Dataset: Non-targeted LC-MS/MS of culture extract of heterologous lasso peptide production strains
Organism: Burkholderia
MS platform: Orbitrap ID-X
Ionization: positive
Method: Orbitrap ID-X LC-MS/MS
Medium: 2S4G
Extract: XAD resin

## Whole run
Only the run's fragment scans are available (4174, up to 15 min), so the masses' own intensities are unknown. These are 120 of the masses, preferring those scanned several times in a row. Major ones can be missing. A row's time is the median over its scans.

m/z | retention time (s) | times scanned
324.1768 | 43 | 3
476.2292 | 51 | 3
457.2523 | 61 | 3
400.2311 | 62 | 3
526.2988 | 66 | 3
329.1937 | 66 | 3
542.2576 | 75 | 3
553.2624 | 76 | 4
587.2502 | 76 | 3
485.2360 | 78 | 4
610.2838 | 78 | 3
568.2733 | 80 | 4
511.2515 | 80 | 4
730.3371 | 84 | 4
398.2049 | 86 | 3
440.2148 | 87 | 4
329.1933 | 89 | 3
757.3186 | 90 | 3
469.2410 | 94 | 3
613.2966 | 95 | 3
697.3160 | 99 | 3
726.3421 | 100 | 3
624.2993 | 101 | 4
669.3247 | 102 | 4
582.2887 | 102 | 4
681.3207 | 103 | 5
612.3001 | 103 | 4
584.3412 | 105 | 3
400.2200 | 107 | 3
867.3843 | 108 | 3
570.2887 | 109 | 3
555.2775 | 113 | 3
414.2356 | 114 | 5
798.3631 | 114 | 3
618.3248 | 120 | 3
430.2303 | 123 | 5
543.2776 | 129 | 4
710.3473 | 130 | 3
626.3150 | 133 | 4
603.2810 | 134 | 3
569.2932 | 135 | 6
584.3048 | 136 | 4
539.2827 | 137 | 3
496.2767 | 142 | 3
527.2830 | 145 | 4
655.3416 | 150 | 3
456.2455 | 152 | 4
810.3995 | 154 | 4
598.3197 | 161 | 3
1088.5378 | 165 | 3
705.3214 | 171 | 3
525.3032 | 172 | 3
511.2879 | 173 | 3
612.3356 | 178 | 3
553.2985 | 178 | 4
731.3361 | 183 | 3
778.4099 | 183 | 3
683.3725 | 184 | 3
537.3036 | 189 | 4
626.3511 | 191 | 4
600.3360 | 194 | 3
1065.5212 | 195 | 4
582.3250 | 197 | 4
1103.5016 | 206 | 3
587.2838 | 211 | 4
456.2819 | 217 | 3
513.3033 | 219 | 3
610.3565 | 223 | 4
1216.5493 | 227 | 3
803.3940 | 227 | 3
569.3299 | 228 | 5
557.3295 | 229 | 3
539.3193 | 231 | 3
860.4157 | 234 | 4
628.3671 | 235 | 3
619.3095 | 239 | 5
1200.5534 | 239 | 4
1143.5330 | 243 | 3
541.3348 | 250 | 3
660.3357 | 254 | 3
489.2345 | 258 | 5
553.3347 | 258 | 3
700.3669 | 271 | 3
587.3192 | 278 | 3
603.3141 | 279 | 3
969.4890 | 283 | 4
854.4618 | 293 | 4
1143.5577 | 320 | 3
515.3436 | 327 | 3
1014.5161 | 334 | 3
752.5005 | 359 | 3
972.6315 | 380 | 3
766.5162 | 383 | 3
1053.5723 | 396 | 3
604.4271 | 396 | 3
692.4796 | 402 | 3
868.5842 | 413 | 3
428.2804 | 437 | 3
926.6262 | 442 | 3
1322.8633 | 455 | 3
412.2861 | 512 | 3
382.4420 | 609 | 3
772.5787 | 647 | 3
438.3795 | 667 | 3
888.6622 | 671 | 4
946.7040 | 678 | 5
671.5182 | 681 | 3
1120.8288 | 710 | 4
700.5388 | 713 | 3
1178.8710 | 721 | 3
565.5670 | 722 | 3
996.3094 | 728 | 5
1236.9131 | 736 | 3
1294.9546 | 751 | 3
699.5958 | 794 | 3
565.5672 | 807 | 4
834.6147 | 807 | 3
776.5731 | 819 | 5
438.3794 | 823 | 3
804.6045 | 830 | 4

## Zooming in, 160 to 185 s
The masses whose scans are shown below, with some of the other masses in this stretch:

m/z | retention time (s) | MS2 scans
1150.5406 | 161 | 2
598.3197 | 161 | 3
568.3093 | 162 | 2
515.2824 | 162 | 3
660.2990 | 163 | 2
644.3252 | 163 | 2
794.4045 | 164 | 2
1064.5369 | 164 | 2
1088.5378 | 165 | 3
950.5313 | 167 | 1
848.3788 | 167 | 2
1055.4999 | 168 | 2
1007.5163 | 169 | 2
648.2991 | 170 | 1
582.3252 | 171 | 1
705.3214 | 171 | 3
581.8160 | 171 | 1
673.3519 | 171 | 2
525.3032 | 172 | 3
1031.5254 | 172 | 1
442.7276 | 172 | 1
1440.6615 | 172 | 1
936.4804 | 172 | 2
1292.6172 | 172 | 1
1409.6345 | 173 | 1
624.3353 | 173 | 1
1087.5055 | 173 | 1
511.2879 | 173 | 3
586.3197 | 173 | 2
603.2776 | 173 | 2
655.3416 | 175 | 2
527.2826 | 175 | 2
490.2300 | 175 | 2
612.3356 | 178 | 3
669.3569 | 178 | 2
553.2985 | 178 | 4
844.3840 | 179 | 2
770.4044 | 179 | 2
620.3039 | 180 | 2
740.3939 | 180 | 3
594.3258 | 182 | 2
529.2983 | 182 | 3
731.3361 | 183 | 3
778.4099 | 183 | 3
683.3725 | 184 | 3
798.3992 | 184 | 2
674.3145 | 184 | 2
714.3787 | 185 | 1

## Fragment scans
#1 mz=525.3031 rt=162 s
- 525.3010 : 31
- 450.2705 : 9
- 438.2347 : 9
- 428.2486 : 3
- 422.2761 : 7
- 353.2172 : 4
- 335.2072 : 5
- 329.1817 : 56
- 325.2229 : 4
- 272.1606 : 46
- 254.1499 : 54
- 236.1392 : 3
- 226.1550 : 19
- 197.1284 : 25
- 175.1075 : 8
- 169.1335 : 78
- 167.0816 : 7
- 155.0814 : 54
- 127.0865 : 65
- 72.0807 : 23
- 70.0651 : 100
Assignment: C24H41N6O7+; most likely C24H40N6O7 as [M+H]+. No structure assigned. (p = 0.88). Class: Polypeptides.
Annotated peaks:
525.3010 C24H41N6O7+ (precursor)
450.2705 C22H36N5O5+ loss of C2H5NO2
438.2347 C20H32N5O6+ loss of C4H9NO
422.2761 C21H36N5O4+
329.1817 C14H25N4O5+
272.1606 C12H22N3O4+
254.1499 C12H20N3O3+
226.1550 C11H20N3O2+
197.1284 C10H17N2O2+
175.1075 C7H15N2O3+
169.1335 C9H17N2O+
167.0816 C8H11N2O2+
72.0807 C4H10N+
70.0651 C4H8N+
Ranked candidates for C24H40N6O7 [M+H]+:
CC(C)C(NC(=O)C1CCCN1)C(=O)NCC(=O)N1CCCC1C(=O)NC(C(=O)NCC(=O)O)C(C)C (in silico) (21%)
something else (79%)

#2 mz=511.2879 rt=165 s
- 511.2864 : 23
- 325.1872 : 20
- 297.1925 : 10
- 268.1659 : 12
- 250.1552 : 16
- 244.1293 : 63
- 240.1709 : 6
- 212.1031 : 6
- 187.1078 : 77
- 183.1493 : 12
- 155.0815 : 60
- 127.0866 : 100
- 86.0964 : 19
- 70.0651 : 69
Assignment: Best ion formula, uncertain: C23H39N6O7+. (p = 0.58).
Annotated peaks:
511.2864 C23H39N6O7+ (precursor)
325.1872 C15H25N4O4+
297.1925 C14H25N4O3+
268.1659 C13H22N3O3+
250.1552 C13H20N3O2+
244.1293 C10H18N3O4+
240.1709 C12H22N3O2+
212.1031 C9H14N3O3+
187.1078 C8H15N2O3+
183.1493 C10H19N2O+
86.0964 C5H12N+
70.0651 C4H8N+
Ranked candidates for C23H38N6O7 [M+H]+:
CC(C)CC(NC(=O)C1CCCN1C(=O)CN)C(=O)NCC(=O)N1CCCC1C(=O)NC(C)C(=O)O (in silico) (10%)
something else (90%)

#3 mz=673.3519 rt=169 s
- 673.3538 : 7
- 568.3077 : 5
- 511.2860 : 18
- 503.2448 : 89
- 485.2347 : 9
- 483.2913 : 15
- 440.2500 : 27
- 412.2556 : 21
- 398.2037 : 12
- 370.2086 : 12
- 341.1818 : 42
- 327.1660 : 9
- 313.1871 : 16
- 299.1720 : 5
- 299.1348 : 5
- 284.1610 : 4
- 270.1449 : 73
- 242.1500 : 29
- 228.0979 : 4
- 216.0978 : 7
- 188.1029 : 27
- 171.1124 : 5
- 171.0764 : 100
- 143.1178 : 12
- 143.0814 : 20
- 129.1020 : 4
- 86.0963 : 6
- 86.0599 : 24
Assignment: C28H49N8O11+; most likely C28H48N8O11 as [M+H]+. No structure assigned. (p = 0.93).
Annotated peaks:
673.3538 C28H49N8O11+ (precursor)
568.3077 C25H42N7O8+
503.2448 C20H35N6O9+
485.2347 C20H33N6O8+
270.1449 C12H20N3O4+
242.1500 C11H20N3O3+
216.0978 C8H14N3O4+
188.1029 C7H14N3O3+
171.1124 C8H15N2O2+
171.0764 C7H11N2O3+
143.1178 C7H15N2O+
143.0814 C6H11N2O2+
129.1020 C6H13N2O+
86.0963 C5H12N+
86.0599 C4H8NO+

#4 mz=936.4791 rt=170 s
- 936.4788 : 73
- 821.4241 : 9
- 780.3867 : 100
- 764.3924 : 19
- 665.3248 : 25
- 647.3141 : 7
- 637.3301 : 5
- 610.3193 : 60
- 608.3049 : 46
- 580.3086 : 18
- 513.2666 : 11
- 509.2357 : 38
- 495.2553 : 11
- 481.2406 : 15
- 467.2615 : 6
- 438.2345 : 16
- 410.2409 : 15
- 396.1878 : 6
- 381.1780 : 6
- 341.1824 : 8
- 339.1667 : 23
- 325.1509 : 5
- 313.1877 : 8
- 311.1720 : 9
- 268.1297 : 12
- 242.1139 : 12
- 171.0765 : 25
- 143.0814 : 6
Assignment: By mass alone: 171.0765 C7H11N2O3+, 143.0814 C6H11N2O2+. No formula scored well. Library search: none.

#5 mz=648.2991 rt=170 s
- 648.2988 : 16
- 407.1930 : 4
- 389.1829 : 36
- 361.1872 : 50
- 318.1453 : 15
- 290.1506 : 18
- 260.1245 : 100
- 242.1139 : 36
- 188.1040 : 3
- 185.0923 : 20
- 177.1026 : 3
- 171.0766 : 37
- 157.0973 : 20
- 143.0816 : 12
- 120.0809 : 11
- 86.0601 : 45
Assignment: C29H42N7O10+; most likely C29H41N7O10 as [M+H]+. No structure assigned. (p = 0.85).
Annotated peaks:
648.2988 C29H42N7O10+ (precursor)
389.1829 C19H25N4O5+
290.1506 C15H20N3O3+
242.1139 C10H16N3O4+
185.0923 C8H13N2O3+
171.0766 C7H11N2O3+
157.0973 C7H13N2O2+
143.0816 C6H11N2O2+
120.0809 C8H10N+
86.0601 C4H8NO+

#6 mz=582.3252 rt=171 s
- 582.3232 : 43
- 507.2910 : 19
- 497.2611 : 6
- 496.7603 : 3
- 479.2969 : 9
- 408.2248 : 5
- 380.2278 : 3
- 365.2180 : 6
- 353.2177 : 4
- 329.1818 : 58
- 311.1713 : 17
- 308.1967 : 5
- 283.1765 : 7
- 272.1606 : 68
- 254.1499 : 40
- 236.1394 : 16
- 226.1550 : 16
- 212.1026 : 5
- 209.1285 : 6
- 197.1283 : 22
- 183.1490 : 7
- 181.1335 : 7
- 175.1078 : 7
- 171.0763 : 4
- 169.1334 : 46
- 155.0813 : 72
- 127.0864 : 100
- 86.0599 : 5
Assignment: By mass alone: 169.1334 C9H17N2O+. No formula scored well. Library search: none.

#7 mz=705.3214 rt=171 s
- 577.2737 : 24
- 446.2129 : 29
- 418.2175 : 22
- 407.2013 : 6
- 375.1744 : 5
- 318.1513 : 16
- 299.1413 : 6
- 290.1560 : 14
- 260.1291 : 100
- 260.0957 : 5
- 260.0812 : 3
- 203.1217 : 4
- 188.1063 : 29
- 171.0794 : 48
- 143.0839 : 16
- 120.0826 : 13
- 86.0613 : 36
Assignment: Best ion formula, uncertain: C31H45N8O11+. A better scan would help confirm this. (p = 0.73).
Annotated peaks:
446.2129 C19H32N3O9+
260.1291 C15H18NO3+
188.1063 C12H14NO+
171.0794 C10H9N3+•

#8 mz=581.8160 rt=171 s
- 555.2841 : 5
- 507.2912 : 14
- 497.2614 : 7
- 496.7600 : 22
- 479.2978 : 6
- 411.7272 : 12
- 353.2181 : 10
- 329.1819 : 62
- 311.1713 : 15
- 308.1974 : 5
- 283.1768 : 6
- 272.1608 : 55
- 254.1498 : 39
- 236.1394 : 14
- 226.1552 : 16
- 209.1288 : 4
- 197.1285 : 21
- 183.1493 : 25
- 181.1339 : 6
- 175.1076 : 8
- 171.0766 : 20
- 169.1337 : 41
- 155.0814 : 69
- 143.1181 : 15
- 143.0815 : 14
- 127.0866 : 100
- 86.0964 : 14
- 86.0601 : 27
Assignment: By mass alone: 171.0766 C7H11N2O3+, 169.1337 C9H17N2O+, 143.1181 C7H15N2O+, 143.0815 C6H11N2O2+, 86.0964 C5H12N+, 86.0601 C4H8NO+. No formula scored well. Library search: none.

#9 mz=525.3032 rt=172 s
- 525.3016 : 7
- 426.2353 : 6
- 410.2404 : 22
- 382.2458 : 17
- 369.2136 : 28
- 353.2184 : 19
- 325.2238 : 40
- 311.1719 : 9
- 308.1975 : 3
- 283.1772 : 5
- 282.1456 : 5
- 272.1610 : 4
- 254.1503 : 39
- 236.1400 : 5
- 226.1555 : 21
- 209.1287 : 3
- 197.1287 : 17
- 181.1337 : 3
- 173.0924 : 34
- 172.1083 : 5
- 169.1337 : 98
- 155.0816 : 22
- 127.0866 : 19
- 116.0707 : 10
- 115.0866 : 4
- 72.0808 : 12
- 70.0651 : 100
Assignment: C24H41N6O7+; most likely C24H40N6O7 as [M+H]+. No structure assigned. (p = 0.98). Class: Polypeptides.
Annotated peaks:
525.3016 C24H41N6O7+ (precursor)
426.2353 C19H32N5O6+ loss of C5H9NO
410.2404 C19H32N5O5+
382.2458 C18H32N5O4+
369.2136 C17H29N4O5+
353.2184 C17H29N4O4+
325.2238 C16H29N4O3+
311.1719 C14H23N4O4+
283.1772 C13H23N4O3+
282.1456 C13H20N3O4+
272.1610 C12H22N3O4+
254.1503 C12H20N3O3+
236.1400 C12H18N3O2+
226.1555 C11H20N3O2+
197.1287 C10H17N2O2+
173.0924 C7H13N2O3+
172.1083 C7H14N3O2+
169.1337 C9H17N2O+
116.0707 C5H10NO2+
72.0808 C4H10N+
70.0651 C4H8N+

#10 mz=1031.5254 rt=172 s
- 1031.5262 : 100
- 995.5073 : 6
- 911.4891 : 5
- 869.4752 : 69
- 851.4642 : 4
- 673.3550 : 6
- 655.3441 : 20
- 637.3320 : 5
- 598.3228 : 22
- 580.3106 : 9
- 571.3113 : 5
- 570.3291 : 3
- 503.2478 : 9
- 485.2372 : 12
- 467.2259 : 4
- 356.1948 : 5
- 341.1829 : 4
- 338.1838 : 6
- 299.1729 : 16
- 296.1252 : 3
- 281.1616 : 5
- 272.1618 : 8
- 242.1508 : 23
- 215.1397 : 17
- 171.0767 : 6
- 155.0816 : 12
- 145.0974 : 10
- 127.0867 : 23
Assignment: By mass alone: 171.0767 C7H11N2O3+, 145.0974 C6H13N2O2+. No formula scored well. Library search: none.

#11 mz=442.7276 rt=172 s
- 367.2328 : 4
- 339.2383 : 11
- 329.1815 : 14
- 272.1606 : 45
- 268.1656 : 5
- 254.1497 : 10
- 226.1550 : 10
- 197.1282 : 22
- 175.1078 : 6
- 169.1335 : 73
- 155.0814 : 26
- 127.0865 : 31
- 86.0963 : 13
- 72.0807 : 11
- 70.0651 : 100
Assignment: By mass alone: 169.1335 C9H17N2O+, 86.0963 C5H12N+, 72.0807 C4H10N+, 70.0651 C4H8N+. Commonly read as 70.0651 (proline immonium), though other structures fit. No formula scored well. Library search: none.

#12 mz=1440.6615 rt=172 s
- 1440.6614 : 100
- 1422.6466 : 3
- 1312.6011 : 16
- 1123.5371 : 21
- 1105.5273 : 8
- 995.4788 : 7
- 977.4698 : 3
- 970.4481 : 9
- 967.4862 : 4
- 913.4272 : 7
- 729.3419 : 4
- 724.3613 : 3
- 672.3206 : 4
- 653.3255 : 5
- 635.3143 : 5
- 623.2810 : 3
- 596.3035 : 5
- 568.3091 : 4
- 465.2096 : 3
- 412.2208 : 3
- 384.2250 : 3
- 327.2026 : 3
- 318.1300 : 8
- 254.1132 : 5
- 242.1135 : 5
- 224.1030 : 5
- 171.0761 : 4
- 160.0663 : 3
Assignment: Losses from the precursor: H2O to 1422.6466. By mass alone: 171.0761 C7H11N2O3+. No formula scored well. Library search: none.

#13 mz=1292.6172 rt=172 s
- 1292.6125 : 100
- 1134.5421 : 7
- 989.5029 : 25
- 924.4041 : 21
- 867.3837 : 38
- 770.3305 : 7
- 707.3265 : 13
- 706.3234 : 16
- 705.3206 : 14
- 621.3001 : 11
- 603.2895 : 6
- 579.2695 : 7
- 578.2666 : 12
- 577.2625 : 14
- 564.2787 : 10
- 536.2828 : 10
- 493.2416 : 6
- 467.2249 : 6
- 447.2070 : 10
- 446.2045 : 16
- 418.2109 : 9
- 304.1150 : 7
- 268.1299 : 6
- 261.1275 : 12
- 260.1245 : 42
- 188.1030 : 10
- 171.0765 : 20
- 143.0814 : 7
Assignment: By mass alone: 171.0765 C7H11N2O3+, 143.0814 C6H11N2O2+. No formula scored well. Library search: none.

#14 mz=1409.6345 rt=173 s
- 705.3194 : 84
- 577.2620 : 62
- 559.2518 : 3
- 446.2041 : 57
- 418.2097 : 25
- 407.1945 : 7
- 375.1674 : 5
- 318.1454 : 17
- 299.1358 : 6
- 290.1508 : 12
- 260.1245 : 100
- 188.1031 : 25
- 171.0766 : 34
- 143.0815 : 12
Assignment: The ion at 705.3194 would be the monomer if this is a proton-bound dimer. By mass alone: 171.0766 C7H11N2O3+, 143.0815 C6H11N2O2+. No formula scored well. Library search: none.

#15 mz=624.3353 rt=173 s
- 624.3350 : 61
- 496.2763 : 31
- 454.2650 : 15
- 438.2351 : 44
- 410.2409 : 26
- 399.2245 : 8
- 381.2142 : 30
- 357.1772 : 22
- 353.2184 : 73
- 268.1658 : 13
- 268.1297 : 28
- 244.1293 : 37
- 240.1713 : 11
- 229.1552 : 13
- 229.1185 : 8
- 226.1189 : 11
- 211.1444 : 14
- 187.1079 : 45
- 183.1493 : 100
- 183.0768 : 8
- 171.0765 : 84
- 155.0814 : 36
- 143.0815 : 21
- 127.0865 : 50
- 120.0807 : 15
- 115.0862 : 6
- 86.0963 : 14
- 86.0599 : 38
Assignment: C28H46N7O9+; most likely C28H45N7O9 as [M+H]+. No structure assigned. (p = 0.94). Class: Polypeptides.
Annotated peaks:
624.3350 C28H46N7O9+ (precursor)
496.2763 C23H38N5O7+
454.2650 C21H36N5O6+
438.2351 C20H32N5O6+
410.2409 C19H32N5O5+
399.2245 C18H31N4O6+
381.2142 C18H29N4O5+
357.1772 C15H25N4O6+
268.1658 C13H22N3O3+
244.1293 C10H18N3O4+
240.1713 C12H22N3O2+
229.1552 C11H21N2O3+
229.1185 C10H17N2O4+
226.1189 C10H16N3O3+
211.1444 C11H19N2O2+
187.1079 C8H15N2O3+
183.1493 C10H19N2O+
183.0768 C8H11N2O3+
171.0765 C7H11N2O3+
143.0815 C6H11N2O2+
120.0807 C8H10N+
115.0862 C5H11N2O+
86.0963 C5H12N+
86.0599 C4H8NO+

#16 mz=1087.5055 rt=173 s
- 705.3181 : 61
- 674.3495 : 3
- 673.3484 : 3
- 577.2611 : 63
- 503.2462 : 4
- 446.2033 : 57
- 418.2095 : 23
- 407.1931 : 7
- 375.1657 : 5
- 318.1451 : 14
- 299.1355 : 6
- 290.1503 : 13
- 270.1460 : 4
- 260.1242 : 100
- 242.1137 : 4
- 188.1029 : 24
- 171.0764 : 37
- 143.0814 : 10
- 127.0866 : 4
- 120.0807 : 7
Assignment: By mass alone: 171.0764 C7H11N2O3+, 143.0814 C6H11N2O2+, 120.0807 C8H10N+. No formula scored well. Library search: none.

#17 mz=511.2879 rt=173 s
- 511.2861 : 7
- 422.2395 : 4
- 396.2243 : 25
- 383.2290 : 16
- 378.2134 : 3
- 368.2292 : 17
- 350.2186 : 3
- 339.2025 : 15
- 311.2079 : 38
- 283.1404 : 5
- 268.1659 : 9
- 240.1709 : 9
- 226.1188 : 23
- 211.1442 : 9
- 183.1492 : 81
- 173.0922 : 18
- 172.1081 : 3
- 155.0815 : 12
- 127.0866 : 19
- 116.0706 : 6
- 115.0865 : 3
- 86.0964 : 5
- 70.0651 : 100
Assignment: C23H39N6O7+; most likely C23H38N6O7 as [M+H]+. No structure assigned. (p = 0.99). Class: Polypeptides.
Annotated peaks:
511.2861 C23H39N6O7+ (precursor)
396.2243 C18H30N5O5+
383.2290 C18H31N4O5+
368.2292 C17H30N5O4+
339.2025 C16H27N4O4+
283.1404 C12H19N4O4+
268.1659 C13H22N3O3+
240.1709 C12H22N3O2+
226.1188 C10H16N3O3+
211.1442 C11H19N2O2+
183.1492 C10H19N2O+
173.0922 C7H13N2O3+
116.0706 C5H10NO2+
86.0964 C5H12N+
70.0651 C4H8N+

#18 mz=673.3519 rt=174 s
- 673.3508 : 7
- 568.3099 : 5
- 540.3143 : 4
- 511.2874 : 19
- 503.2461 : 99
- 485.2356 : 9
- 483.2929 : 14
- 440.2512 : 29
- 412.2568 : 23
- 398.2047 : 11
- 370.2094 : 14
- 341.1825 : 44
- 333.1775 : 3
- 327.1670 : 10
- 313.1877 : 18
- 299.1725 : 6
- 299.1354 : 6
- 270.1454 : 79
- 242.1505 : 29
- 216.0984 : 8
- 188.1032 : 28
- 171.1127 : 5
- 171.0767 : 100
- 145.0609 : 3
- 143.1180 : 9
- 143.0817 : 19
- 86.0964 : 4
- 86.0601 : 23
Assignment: C28H49N8O11+; most likely C28H48N8O11 as [M+H]+. No structure assigned. (p = 0.93).
Annotated peaks:
673.3508 C28H49N8O11+ (precursor)
568.3099 C25H42N7O8+
503.2461 C20H35N6O9+
485.2356 C20H33N6O8+
412.2568 C19H34N5O5+
398.2047 C17H28N5O6+
370.2094 C16H28N5O5+
242.1505 C11H20N3O3+
188.1032 C7H14N3O3+
171.1127 C8H15N2O2+
171.0767 C7H11N2O3+
143.1180 C7H15N2O+
143.0817 C6H11N2O2+
86.0964 C5H12N+
86.0601 C4H8NO+

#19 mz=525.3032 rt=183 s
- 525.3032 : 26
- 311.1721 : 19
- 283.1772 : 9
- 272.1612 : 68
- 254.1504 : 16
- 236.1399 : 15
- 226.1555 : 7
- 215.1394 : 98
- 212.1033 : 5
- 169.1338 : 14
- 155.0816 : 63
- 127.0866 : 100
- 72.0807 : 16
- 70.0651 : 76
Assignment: Best ion formula, uncertain: C24H41N6O7+. (p = 0.72).
Annotated peaks:
525.3032 C24H41N6O7+ (precursor)
311.1721 C14H23N4O4+
283.1772 C13H23N4O3+
272.1612 C12H22N3O4+
254.1504 C12H20N3O3+
236.1399 C12H18N3O2+
226.1555 C11H20N3O2+
215.1394 C10H19N2O3+
212.1033 C9H14N3O3+
169.1338 C9H17N2O+
72.0807 C4H10N+
70.0651 C4H8N+

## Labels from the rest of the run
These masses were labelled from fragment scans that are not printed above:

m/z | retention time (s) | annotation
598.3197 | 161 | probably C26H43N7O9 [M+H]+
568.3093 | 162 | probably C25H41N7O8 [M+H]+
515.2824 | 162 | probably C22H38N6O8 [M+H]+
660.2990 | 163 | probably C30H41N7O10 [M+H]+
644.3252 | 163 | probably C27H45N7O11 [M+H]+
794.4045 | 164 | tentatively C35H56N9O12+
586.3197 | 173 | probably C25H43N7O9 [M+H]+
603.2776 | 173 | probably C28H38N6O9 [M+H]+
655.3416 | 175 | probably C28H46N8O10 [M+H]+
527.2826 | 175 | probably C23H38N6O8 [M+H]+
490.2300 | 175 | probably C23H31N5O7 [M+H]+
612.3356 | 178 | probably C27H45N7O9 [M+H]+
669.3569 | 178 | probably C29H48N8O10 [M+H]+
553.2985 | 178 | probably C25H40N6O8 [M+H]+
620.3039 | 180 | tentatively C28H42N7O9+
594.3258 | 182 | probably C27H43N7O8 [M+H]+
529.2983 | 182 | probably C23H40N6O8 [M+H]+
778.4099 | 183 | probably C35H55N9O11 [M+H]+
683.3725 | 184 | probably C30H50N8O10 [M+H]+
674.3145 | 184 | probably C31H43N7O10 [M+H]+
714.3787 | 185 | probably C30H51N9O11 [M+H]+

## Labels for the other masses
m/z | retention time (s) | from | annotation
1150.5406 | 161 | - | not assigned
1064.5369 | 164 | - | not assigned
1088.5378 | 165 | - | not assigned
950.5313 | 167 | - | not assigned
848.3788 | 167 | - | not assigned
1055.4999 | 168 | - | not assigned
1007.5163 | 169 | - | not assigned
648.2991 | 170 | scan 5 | probably C29H41N7O10 [M+H]+
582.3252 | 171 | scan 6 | not assigned
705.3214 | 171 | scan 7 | tentatively C31H45N8O11+
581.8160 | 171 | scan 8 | not assigned
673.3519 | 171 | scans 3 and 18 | probably C28H48N8O11 [M+H]+
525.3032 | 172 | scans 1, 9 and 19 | probably C24H40N6O7 [M+H]+
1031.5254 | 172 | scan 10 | not assigned
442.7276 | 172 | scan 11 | not assigned
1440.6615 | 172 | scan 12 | not assigned
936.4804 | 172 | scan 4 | not assigned
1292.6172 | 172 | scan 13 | not assigned
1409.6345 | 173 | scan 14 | not assigned
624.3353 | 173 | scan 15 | probably C28H45N7O9 [M+H]+
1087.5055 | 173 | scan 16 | not assigned
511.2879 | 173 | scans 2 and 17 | probably C23H38N6O7 [M+H]+
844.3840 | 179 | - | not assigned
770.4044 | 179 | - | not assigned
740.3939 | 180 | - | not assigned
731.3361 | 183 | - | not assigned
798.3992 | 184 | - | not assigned